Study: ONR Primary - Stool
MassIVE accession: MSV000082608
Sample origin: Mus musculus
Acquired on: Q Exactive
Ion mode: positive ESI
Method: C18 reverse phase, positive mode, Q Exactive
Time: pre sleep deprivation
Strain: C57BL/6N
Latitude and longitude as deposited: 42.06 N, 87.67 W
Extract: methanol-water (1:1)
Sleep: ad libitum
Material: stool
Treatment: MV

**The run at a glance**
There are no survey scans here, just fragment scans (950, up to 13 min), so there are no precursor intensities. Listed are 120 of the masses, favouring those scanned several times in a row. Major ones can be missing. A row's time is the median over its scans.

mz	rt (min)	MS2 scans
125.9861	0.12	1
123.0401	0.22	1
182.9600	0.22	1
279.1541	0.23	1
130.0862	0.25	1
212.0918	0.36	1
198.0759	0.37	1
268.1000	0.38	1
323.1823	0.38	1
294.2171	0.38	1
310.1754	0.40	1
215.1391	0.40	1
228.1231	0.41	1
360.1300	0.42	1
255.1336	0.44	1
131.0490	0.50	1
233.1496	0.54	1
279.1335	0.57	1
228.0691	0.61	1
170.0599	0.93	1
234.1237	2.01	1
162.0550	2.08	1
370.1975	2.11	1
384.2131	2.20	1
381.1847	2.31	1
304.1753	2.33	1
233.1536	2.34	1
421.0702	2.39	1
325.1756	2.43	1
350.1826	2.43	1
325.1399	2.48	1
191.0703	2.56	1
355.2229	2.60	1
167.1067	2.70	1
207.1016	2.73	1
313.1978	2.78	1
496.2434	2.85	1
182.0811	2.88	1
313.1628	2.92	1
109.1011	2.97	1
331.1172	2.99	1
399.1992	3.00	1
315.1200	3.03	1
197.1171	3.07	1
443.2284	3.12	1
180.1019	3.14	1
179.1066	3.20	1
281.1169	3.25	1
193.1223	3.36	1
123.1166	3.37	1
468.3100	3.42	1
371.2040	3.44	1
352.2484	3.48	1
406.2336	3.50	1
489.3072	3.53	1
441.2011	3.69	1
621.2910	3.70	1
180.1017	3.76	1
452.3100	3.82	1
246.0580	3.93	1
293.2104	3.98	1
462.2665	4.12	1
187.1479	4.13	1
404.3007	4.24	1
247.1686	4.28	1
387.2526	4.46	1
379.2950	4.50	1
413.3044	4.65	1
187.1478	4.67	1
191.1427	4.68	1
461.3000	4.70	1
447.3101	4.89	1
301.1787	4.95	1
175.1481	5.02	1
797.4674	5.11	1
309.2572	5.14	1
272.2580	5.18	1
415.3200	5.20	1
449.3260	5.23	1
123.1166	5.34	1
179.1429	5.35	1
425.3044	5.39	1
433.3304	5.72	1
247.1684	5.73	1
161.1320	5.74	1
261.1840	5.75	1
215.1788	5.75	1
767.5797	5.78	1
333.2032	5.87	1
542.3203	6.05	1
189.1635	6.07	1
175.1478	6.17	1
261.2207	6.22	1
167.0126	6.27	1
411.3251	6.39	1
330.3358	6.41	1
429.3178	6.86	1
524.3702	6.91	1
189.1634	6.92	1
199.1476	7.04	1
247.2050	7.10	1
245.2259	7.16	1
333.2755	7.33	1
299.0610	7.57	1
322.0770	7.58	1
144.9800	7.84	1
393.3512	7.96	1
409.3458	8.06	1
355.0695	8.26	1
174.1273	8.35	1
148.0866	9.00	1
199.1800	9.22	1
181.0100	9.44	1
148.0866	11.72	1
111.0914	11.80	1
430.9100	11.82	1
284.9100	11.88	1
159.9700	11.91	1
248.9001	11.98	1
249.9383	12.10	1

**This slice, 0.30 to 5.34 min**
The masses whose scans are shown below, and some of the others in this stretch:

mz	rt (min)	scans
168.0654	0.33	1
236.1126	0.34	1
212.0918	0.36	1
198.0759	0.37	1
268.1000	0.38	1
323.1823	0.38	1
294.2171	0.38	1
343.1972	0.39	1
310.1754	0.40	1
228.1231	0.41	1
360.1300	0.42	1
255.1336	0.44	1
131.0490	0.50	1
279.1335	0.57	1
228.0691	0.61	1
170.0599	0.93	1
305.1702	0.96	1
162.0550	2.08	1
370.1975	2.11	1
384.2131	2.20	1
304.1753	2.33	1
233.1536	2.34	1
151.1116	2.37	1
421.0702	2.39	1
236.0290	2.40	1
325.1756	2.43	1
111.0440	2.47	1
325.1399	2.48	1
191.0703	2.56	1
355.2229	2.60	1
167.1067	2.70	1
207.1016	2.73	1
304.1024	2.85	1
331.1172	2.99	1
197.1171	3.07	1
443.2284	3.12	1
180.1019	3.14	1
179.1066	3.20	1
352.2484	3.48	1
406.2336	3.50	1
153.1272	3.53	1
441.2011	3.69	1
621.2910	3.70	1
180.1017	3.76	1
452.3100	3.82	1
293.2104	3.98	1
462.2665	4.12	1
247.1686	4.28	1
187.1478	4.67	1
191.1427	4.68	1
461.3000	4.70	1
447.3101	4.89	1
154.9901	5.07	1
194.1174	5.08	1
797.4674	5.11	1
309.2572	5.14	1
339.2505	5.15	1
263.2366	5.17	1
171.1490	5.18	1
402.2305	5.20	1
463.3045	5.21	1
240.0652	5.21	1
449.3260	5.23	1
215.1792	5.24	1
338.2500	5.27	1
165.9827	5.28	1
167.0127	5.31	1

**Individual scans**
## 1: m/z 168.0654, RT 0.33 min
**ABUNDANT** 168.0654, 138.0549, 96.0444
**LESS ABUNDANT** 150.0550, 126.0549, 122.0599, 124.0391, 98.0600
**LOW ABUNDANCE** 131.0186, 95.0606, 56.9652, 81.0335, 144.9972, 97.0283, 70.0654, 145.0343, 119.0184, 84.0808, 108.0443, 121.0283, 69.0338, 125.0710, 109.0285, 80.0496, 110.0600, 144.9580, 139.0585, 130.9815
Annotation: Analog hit: N-acetylglucosamine | CC(=O)NC1C(O)OC(CO)C(O)C1O | [M+H-2H2O]+ | delta -18.0106 | -H2O. Ion formula C8H10NO3+. Treat the relationship as a lead only.
Fragment ions:
168.0654: C8H10NO3+ precursor
150.0550: C8H8NO2+ (loss of H2O)
138.0549: C7H8NO2+ (loss of CH2O)
126.0549: C6H8NO2+ (loss of C2H2O)
109.0285: C6H5O2+ (loss of C2H5NO)
108.0443: C6H6NO+ (loss of C2H4O2)
98.0600: C5H8NO+ (loss of C3H2O2)
97.0283: C5H5O2+ (loss of C3H5NO)
96.0444: C5H6NO+ (loss of C3H4O2)
81.0335: C5H5O+ (loss of C3H5NO2)
80.0496: C5H6N+ (loss of C3H4O3)
70.0654: C4H8N+ (loss of C4H2O3)
69.0338: C4H5O+ (loss of C4H5NO2)

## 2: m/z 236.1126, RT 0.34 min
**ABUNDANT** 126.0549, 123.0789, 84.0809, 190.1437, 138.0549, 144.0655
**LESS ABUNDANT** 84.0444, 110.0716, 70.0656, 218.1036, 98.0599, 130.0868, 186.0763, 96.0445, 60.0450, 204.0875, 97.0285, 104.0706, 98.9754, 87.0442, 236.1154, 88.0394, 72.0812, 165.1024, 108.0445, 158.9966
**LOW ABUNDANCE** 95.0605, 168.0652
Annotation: C9H18NO6+; most likely C9H17NO6 as [M+H]+. No structure assigned. (p = 0.94). Class: Organooxygen compounds.
Fragment ions:
236.1154: C9H18NO6+ precursor
204.0875: C8H14NO5+ (loss of CH4O)
186.0763: C8H12NO4+
168.0652: C8H10NO3+
144.0655: C6H10NO3+ (loss of C3H8O3)
138.0549: C7H8NO2+
130.0868: C6H12NO2+
126.0549: C6H8NO2+
108.0445: C6H6NO+
104.0706: C4H10NO2+
98.0599: C5H8NO+
97.0285: C5H5O2+
96.0445: C5H6NO+
88.0394: C3H6NO2+
87.0442: C4H7O2+
84.0809: C5H10N+
84.0444: C4H6NO+
72.0812: C4H10N+
70.0656: C4H8N+
60.0450: C2H6NO+
Chance of each structure for C9H17NO6 [M+H]+:
COC1C(O)C(CO)OC(O)C1NC(C)=O, p=0.09
Methyl 2-acetamido-2-deoxy-glucopyranoside, COC1OC(CO)C(O)C(O)C1NC(C)=O, p=0.05
other, p=0.86

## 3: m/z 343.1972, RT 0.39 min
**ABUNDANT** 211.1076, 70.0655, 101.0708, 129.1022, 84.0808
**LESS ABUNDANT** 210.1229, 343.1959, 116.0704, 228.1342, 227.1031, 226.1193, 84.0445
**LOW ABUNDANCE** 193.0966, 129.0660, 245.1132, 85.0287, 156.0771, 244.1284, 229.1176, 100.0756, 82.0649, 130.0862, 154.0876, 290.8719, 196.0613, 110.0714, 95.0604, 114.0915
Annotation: C15H27N4O5+; most likely C15H26N4O5 as [M+H]+. No structure assigned. (p = 0.98). Class: Carboxylic acids and derivatives.
Fragment ions:
343.1959: C15H27N4O5+ precursor
245.1132: C10H17N2O5+ (loss of C5H10N2)
244.1284: C10H18N3O4+ (loss of C5H9NO)
229.1176: C10H17N2O4+
228.1342: C10H18N3O3+
227.1031: C10H15N2O4+
226.1193: C10H16N3O3+
211.1076: C10H15N2O3+
210.1229: C10H16N3O2+
196.0613: C9H10NO4+
193.0966: C10H13N2O2+
156.0771: C6H10N3O2+
130.0862: C6H12NO2+
129.1022: C6H13N2O+
129.0660: C5H9N2O2+
116.0704: C5H10NO2+
114.0915: C6H12NO+
110.0714: C5H8N3+
101.0708: C4H9N2O+
100.0756: C5H10NO+
95.0604: C5H7N2+
85.0287: C4H5O2+
84.0808: C5H10N+
84.0445: C4H6NO+
82.0649: C5H8N+
70.0655: C4H8N+

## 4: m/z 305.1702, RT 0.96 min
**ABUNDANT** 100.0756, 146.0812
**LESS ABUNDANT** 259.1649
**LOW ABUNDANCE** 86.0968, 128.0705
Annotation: C13H25N2O6+; most likely C13H24N2O6 as [M+H]+. No structure assigned. (p = 0.83).
Fragment ions:
259.1649: C12H23N2O4+ (loss of CH2O2)
146.0812: C6H12NO3+
128.0705: C6H10NO2+
100.0756: C5H10NO+
86.0968: C5H12N+

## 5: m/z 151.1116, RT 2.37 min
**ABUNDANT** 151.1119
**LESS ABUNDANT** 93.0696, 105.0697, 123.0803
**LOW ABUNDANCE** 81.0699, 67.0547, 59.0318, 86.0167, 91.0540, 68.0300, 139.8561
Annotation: C10H15O+; most likely C10H14O as [M+H]+. No structure assigned. (p = 0.79).
Fragment ions:
151.1119: C10H15O+ precursor
123.0803: C8H11O+ (loss of C2H4)
105.0697: C8H9+ (loss of C2H6O)
93.0696: C7H9+ (loss of C3H6O)
91.0540: C7H7+ (loss of C3H8O)
81.0699: C6H9+ (loss of C4H6O)
67.0547: C5H7+ (loss of C5H8O)
Chance of each structure for C10H14O [M+H]+:
Perillaldehyde, C=C(C)C1CC=C(C=O)CC1, p=0.29
Myrtenal, CC1(C)C2CC=C(C=O)C1C2, p=0.05
other, p=0.66

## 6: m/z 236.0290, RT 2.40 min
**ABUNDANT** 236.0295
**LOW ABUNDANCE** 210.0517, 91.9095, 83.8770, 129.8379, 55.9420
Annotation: Likely inorganic or metal-containing ion. (p = 0.65)

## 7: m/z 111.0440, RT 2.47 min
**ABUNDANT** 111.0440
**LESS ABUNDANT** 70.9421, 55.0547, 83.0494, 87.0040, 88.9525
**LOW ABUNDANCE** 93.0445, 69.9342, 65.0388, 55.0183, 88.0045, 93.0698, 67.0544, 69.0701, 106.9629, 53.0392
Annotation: Ion formula C6H7O2+; adduct and structure open.

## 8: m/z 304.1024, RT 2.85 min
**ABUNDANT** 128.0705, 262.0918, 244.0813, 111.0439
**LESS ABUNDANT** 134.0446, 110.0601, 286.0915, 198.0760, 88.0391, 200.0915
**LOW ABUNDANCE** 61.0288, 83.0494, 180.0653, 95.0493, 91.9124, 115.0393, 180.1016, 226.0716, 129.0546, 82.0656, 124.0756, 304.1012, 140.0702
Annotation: Ion formula C12H18NO8+; adduct and structure open. (p = 0.99).
Fragment ions:
304.1012: C12H18NO8+ precursor
286.0915: C12H16NO7+ (loss of H2O)
262.0918: C10H16NO7+ (loss of C2H2O)
244.0813: C10H14NO6+ (loss of C2H4O2)
200.0915: C9H14NO4+
198.0760: C9H12NO4+
134.0446: C4H8NO4+
128.0705: C6H10NO2+
111.0439: C6H7O2+
110.0601: C6H8NO+
88.0391: C3H6NO2+
83.0494: C5H7O+
61.0288: C2H5O2+

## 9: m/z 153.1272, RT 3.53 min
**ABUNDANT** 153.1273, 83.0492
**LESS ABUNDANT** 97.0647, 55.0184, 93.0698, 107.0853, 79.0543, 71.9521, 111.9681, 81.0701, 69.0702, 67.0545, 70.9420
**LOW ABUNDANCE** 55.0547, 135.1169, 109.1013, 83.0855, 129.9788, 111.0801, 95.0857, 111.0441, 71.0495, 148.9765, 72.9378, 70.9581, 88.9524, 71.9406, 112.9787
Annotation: Ion formula C10H17O+; adduct and structure open. (p = 1.00).
Fragment ions:
153.1273: C10H17O+ precursor
135.1169: C10H15+ (loss of H2O)
111.0801: C7H11O+ (loss of C3H6)
109.1013: C8H13+ (loss of C2H4O)
107.0853: C8H11+ (loss of C2H6O)
97.0647: C6H9O+ (loss of C4H8)
95.0857: C7H11+ (loss of C3H6O)
93.0698: C7H9+ (loss of C3H8O)
83.0855: C6H11+ (loss of C4H6O)
83.0492: C5H7O+ (loss of C5H10)
81.0701: C6H9+ (loss of C4H8O)
79.0543: C6H7+ (loss of C4H10O)
69.0702: C5H9+ (loss of C5H8O)
67.0545: C5H7+ (loss of C5H10O)
55.0547: C4H7+ (loss of C6H10O)
55.0184: C3H3O+ (loss of C7H14)

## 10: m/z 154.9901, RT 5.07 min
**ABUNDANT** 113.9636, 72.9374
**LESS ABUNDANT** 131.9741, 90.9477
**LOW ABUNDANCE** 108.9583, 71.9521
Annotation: Likely inorganic or metal-containing ion. (p = 0.80)

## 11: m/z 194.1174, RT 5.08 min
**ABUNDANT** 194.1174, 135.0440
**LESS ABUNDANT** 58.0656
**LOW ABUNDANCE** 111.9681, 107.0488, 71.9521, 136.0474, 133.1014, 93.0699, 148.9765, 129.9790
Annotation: [M]+ of C11H16NO2; a weak lead is (4-carboxyphenyl)methyl-trimethylazanium, C[N+](C)(C)Cc1ccc(C(=O)O)cc1 or something close to it. (p = 0.52).
Fragment ions:
194.1174: C11H16NO2+ precursor
135.0440: C8H7O2+ (loss of C3H9N)
107.0488: C7H7O+ (loss of C4H9NO)
58.0656: C3H8N+
Chance of each structure for C11H16NO2 [M]+:
(4-carboxyphenyl)methyl-trimethylazanium, C[N+](C)(C)Cc1ccc(C(=O)O)cc1, p=0.49
(3-carboxyphenyl)methyl-trimethylazanium, C[N+](C)(C)Cc1cccc(C(=O)O)c1, p=0.06
other, p=0.45

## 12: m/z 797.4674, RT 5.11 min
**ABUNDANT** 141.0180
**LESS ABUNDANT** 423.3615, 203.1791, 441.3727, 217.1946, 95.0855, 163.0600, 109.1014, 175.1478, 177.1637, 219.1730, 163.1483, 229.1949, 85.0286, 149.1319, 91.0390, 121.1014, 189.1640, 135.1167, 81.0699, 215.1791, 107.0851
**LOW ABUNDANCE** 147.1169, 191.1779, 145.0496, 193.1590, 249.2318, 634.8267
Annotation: [M+H]+ of C42H68O14; a weak lead is Soyasaponin III, CC1(C)CC(O)C2(C)CCC3(C)C(=CCC4C5(C)CCC(OC6OC(C(=O)O)C(O)C(O)C6OC6OC(CO)C(O)C(O)C6O)C(C)(CO)C5CCC43C)C2C1 or something close to it. (p = 0.52).
Fragment ions:
441.3727: C30H49O2+
423.3615: C30H47O+
229.1949: C17H25+
217.1946: C16H25+
215.1791: C16H23+
203.1791: C15H23+
193.1590: C13H21O+
189.1640: C14H21+
177.1637: C13H21+
175.1478: C13H19+
163.1483: C12H19+
163.0600: C6H11O5+
149.1319: C11H17+
147.1169: C11H15+
145.0496: C6H9O4+
141.0180: C6H5O4+
135.1167: C10H15+
121.1014: C9H13+
109.1014: C8H13+
107.0851: C8H11+
95.0855: C7H11+
91.0390: C3H7O3+
85.0286: C4H5O2+
81.0699: C6H9+
Chance of each structure for C42H68O14 [M+H]+:
Soyasaponin III, CC1(C)CC(O)C2(C)CCC3(C)C(=CCC4C5(C)CCC(OC6OC(C(=O)O)C(O)C(O)C6OC6OC(CO)C(O)C(O)C6O)C(C)(CO)C5CCC43C)C2C1, p=0.29
other, p=0.71

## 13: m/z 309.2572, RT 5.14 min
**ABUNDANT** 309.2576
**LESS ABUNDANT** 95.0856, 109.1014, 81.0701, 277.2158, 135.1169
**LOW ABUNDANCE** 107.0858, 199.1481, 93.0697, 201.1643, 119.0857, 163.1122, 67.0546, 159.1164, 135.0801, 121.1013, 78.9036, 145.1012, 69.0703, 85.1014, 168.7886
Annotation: Best ion formula, uncertain: C23H33+. (p = 0.71).
Fragment ions:
309.2576: C23H33+ precursor
201.1643: C15H21+
199.1481: C15H19+
159.1164: C12H15+
145.1012: C11H13+
135.1169: C10H15+
121.1013: C9H13+
119.0857: C9H11+
109.1014: C8H13+
107.0858: C8H11+
95.0856: C7H11+
93.0697: C7H9+
85.1014: C6H13+
81.0701: C6H9+
69.0703: C5H9+
67.0546: C5H7+
Chance of each structure for C23H36O2 [M+H-2H2O]+:
Cardanolide, CC12CCCCC1CCC1C2CCC2(C)C(C3COC(=O)C3)CCC12, p=0.06
CC=C1CCC2C3CCC4CC(OC(C)=O)CCC4(C)C3CCC12C, p=0.04
other, p=0.90

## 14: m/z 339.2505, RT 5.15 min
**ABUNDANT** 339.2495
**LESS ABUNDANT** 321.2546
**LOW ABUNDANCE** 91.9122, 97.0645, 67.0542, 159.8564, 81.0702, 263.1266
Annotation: Best ion formula, uncertain: C18H36NaO4+.

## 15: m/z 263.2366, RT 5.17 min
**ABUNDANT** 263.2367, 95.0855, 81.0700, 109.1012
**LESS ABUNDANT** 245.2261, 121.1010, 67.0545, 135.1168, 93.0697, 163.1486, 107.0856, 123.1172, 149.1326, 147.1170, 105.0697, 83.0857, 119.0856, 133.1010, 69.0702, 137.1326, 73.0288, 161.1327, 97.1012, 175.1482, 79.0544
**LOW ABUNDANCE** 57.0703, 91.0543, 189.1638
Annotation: Ion formula C18H31O+; adduct and structure open. (p = 1.00). Class: Fatty Acyls.
Fragment ions:
263.2367: C18H31O+ precursor
245.2261: C18H29+ (loss of H2O)
189.1638: C14H21+ (loss of C4H10O)
175.1482: C13H19+ (loss of C5H12O)
163.1486: C12H19+
161.1327: C12H17+
149.1326: C11H17+
147.1170: C11H15+
137.1326: C10H17+
135.1168: C10H15+
133.1010: C10H13+
123.1172: C9H15+
121.1010: C9H13+
119.0856: C9H11+
109.1012: C8H13+
107.0856: C8H11+
105.0697: C8H9+
97.1012: C7H13+
95.0855: C7H11+
93.0697: C7H9+
91.0543: C7H7+
83.0857: C6H11+
81.0700: C6H9+
79.0544: C6H7+
69.0702: C5H9+
67.0545: C5H7+
57.0703: C4H9+

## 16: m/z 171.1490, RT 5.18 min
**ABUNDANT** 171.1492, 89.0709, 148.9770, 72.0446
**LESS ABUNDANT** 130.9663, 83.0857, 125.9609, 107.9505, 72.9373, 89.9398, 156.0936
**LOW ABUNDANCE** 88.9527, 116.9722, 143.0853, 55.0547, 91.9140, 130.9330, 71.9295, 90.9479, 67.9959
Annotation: Tentatively 3-Cyclohexyl-1,1-dimethylurea, CN(C)C(=O)NC1CCCCC1 (C9H18N2O, [M+H]+).

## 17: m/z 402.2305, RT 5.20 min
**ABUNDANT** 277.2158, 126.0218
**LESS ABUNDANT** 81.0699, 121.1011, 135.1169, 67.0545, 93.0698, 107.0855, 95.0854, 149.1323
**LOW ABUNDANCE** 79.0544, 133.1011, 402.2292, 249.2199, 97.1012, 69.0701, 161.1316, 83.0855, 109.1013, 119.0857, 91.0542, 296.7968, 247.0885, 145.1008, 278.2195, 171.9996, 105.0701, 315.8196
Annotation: Tentatively the lipid FA 18:3;O amide of taurine (C20H35NO5S, [M+H]+). (p = 0.61).
Fragment ions:
402.2292: C20H36NO5S+ precursor
277.2158: C18H29O2+
249.2199: C17H29O+
161.1316: C12H17+
149.1323: C11H17+
145.1008: C11H13+
135.1169: C10H15+
133.1011: C10H13+
126.0218: C2H8NO3S+
121.1011: C9H13+
119.0857: C9H11+
109.1013: C8H13+
107.0855: C8H11+
105.0701: C8H9+
97.1012: C7H13+
95.0854: C7H11+
93.0698: C7H9+
91.0542: C7H7+
83.0855: C6H11+
81.0699: C6H9+
79.0544: C6H7+
69.0701: C5H9+
67.0545: C5H7+

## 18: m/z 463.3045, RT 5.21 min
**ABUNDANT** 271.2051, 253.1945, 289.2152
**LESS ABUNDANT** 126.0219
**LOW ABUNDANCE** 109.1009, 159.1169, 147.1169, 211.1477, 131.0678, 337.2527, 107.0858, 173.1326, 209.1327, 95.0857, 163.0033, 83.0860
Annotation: C27H43O6+; most likely C27H42O6 as [M+H]+. No structure assigned. (p = 0.82).
Fragment ions:
337.2527: C24H33O+
289.2152: C19H29O2+
271.2051: C19H27O+
253.1945: C19H25+
211.1477: C16H19+
209.1327: C16H17+
173.1326: C13H17+
159.1169: C12H15+
147.1169: C11H15+
109.1009: C8H13+
107.0858: C8H11+
95.0857: C7H11+
83.0860: C6H11+

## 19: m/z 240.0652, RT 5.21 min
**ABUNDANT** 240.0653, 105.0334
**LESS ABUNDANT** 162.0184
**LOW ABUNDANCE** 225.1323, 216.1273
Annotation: C14H10NO3+; most likely C14H9NO3 as [M+H]+. No structure assigned. (p = 0.84).
Fragment ions:
240.0653: C14H10NO3+ precursor
105.0334: C7H5O+
Chance of each structure for C14H9NO3 [M+H]+:
6-Benzoyl-2(3H)-benzoxazolone, O=C(c1ccccc1)c1ccc2nc(O)oc2c1, p=0.15
other, p=0.85

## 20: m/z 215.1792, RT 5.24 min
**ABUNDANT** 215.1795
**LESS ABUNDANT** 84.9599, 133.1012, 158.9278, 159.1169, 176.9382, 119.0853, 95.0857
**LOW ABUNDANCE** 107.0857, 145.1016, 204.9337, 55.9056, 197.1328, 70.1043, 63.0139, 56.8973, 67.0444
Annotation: Ion formula C16H23+; adduct and structure open. This scan alone may not settle the call.

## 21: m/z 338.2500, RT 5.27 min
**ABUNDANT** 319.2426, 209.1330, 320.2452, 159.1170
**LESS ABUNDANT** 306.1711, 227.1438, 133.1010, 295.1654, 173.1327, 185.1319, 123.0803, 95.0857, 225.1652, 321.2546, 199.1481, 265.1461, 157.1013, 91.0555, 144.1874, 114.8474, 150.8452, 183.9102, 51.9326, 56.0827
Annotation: Low-mass fragments fit 173.1327 C13H17+, 159.1170 C12H15+, 157.1013 C12H13+, 133.1010 C10H13+, 123.0803 C8H11O+, 95.0857 C7H11+.

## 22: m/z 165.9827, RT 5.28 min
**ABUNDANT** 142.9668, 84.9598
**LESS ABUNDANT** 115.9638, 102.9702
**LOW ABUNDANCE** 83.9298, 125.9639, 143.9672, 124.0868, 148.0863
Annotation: Likely inorganic or metal-containing ion. (p = 0.80)

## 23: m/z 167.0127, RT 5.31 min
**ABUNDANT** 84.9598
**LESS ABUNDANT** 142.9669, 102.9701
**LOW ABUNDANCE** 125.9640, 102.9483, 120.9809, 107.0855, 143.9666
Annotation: Likely inorganic or metal-containing ion. (p = 0.80)

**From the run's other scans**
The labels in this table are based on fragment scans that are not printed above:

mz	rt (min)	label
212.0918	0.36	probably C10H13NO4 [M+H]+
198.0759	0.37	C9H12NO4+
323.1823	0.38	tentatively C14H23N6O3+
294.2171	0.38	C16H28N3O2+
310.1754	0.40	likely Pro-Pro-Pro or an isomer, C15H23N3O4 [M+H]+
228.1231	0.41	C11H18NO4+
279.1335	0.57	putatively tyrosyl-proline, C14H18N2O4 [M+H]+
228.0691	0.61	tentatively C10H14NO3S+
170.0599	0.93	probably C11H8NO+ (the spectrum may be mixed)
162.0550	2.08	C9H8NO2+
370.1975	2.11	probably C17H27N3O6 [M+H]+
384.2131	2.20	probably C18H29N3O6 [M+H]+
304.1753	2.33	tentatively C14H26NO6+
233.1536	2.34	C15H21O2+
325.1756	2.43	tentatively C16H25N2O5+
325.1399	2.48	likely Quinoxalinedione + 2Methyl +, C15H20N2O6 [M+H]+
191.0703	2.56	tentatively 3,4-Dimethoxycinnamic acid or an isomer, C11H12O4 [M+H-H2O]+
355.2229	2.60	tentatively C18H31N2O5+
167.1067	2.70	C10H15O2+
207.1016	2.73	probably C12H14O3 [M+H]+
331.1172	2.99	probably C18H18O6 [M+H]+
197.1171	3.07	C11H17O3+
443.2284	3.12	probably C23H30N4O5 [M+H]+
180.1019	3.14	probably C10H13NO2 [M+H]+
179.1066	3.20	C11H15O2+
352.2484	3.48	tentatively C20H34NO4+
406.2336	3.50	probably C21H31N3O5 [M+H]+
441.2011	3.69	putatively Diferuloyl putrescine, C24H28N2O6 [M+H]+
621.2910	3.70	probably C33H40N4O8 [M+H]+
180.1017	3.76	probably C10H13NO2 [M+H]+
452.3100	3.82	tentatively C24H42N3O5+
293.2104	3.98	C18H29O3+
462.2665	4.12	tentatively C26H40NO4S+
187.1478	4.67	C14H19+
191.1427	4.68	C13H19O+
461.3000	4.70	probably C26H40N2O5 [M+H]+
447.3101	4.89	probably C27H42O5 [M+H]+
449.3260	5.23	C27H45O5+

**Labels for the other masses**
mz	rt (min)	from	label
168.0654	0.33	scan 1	C8H10NO3+
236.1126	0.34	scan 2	probably C9H17NO6 [M+H]+
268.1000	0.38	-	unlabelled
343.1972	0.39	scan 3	probably C15H26N4O5 [M+H]+
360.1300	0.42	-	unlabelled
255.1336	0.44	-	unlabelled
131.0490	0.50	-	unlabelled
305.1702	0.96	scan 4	probably C13H24N2O6 [M+H]+
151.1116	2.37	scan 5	probably C10H14O [M+H]+
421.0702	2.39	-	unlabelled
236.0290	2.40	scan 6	probably an inorganic or metal-containing ion
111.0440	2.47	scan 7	probably C6H7O2+
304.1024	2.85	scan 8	C12H18NO8+
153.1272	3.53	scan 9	C10H17O+
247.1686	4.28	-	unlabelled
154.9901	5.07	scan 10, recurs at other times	probably an inorganic or metal-containing ion (perhaps background, or a peak's tail)
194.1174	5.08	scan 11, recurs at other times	tentatively (4-carboxyphenyl)methyl-trimethylazanium or an isomer, C11H16NO2 [M]+, usually a lab contaminant (perhaps background, or a peak's tail)
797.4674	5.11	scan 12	tentatively Soyasaponin III or an isomer, C42H68O14 [M+H]+
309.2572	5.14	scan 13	tentatively C23H33+
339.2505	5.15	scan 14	tentatively C18H36NaO4+
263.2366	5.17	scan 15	C18H31O+
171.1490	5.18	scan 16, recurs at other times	tentatively 3-Cyclohexyl-1,1-dimethylurea, C9H18N2O [M+H]+ (perhaps background, or a peak's tail)
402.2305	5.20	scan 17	tentatively FA 18:3;O amide of taurine, C20H35NO5S [M+H]+
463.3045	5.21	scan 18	probably C27H42O6 [M+H]+
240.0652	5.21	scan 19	probably C14H9NO3 [M+H]+
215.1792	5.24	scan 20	probably C16H23+
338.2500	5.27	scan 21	unlabelled
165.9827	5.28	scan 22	probably an inorganic or metal-containing ion
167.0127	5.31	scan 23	probably an inorganic or metal-containing ion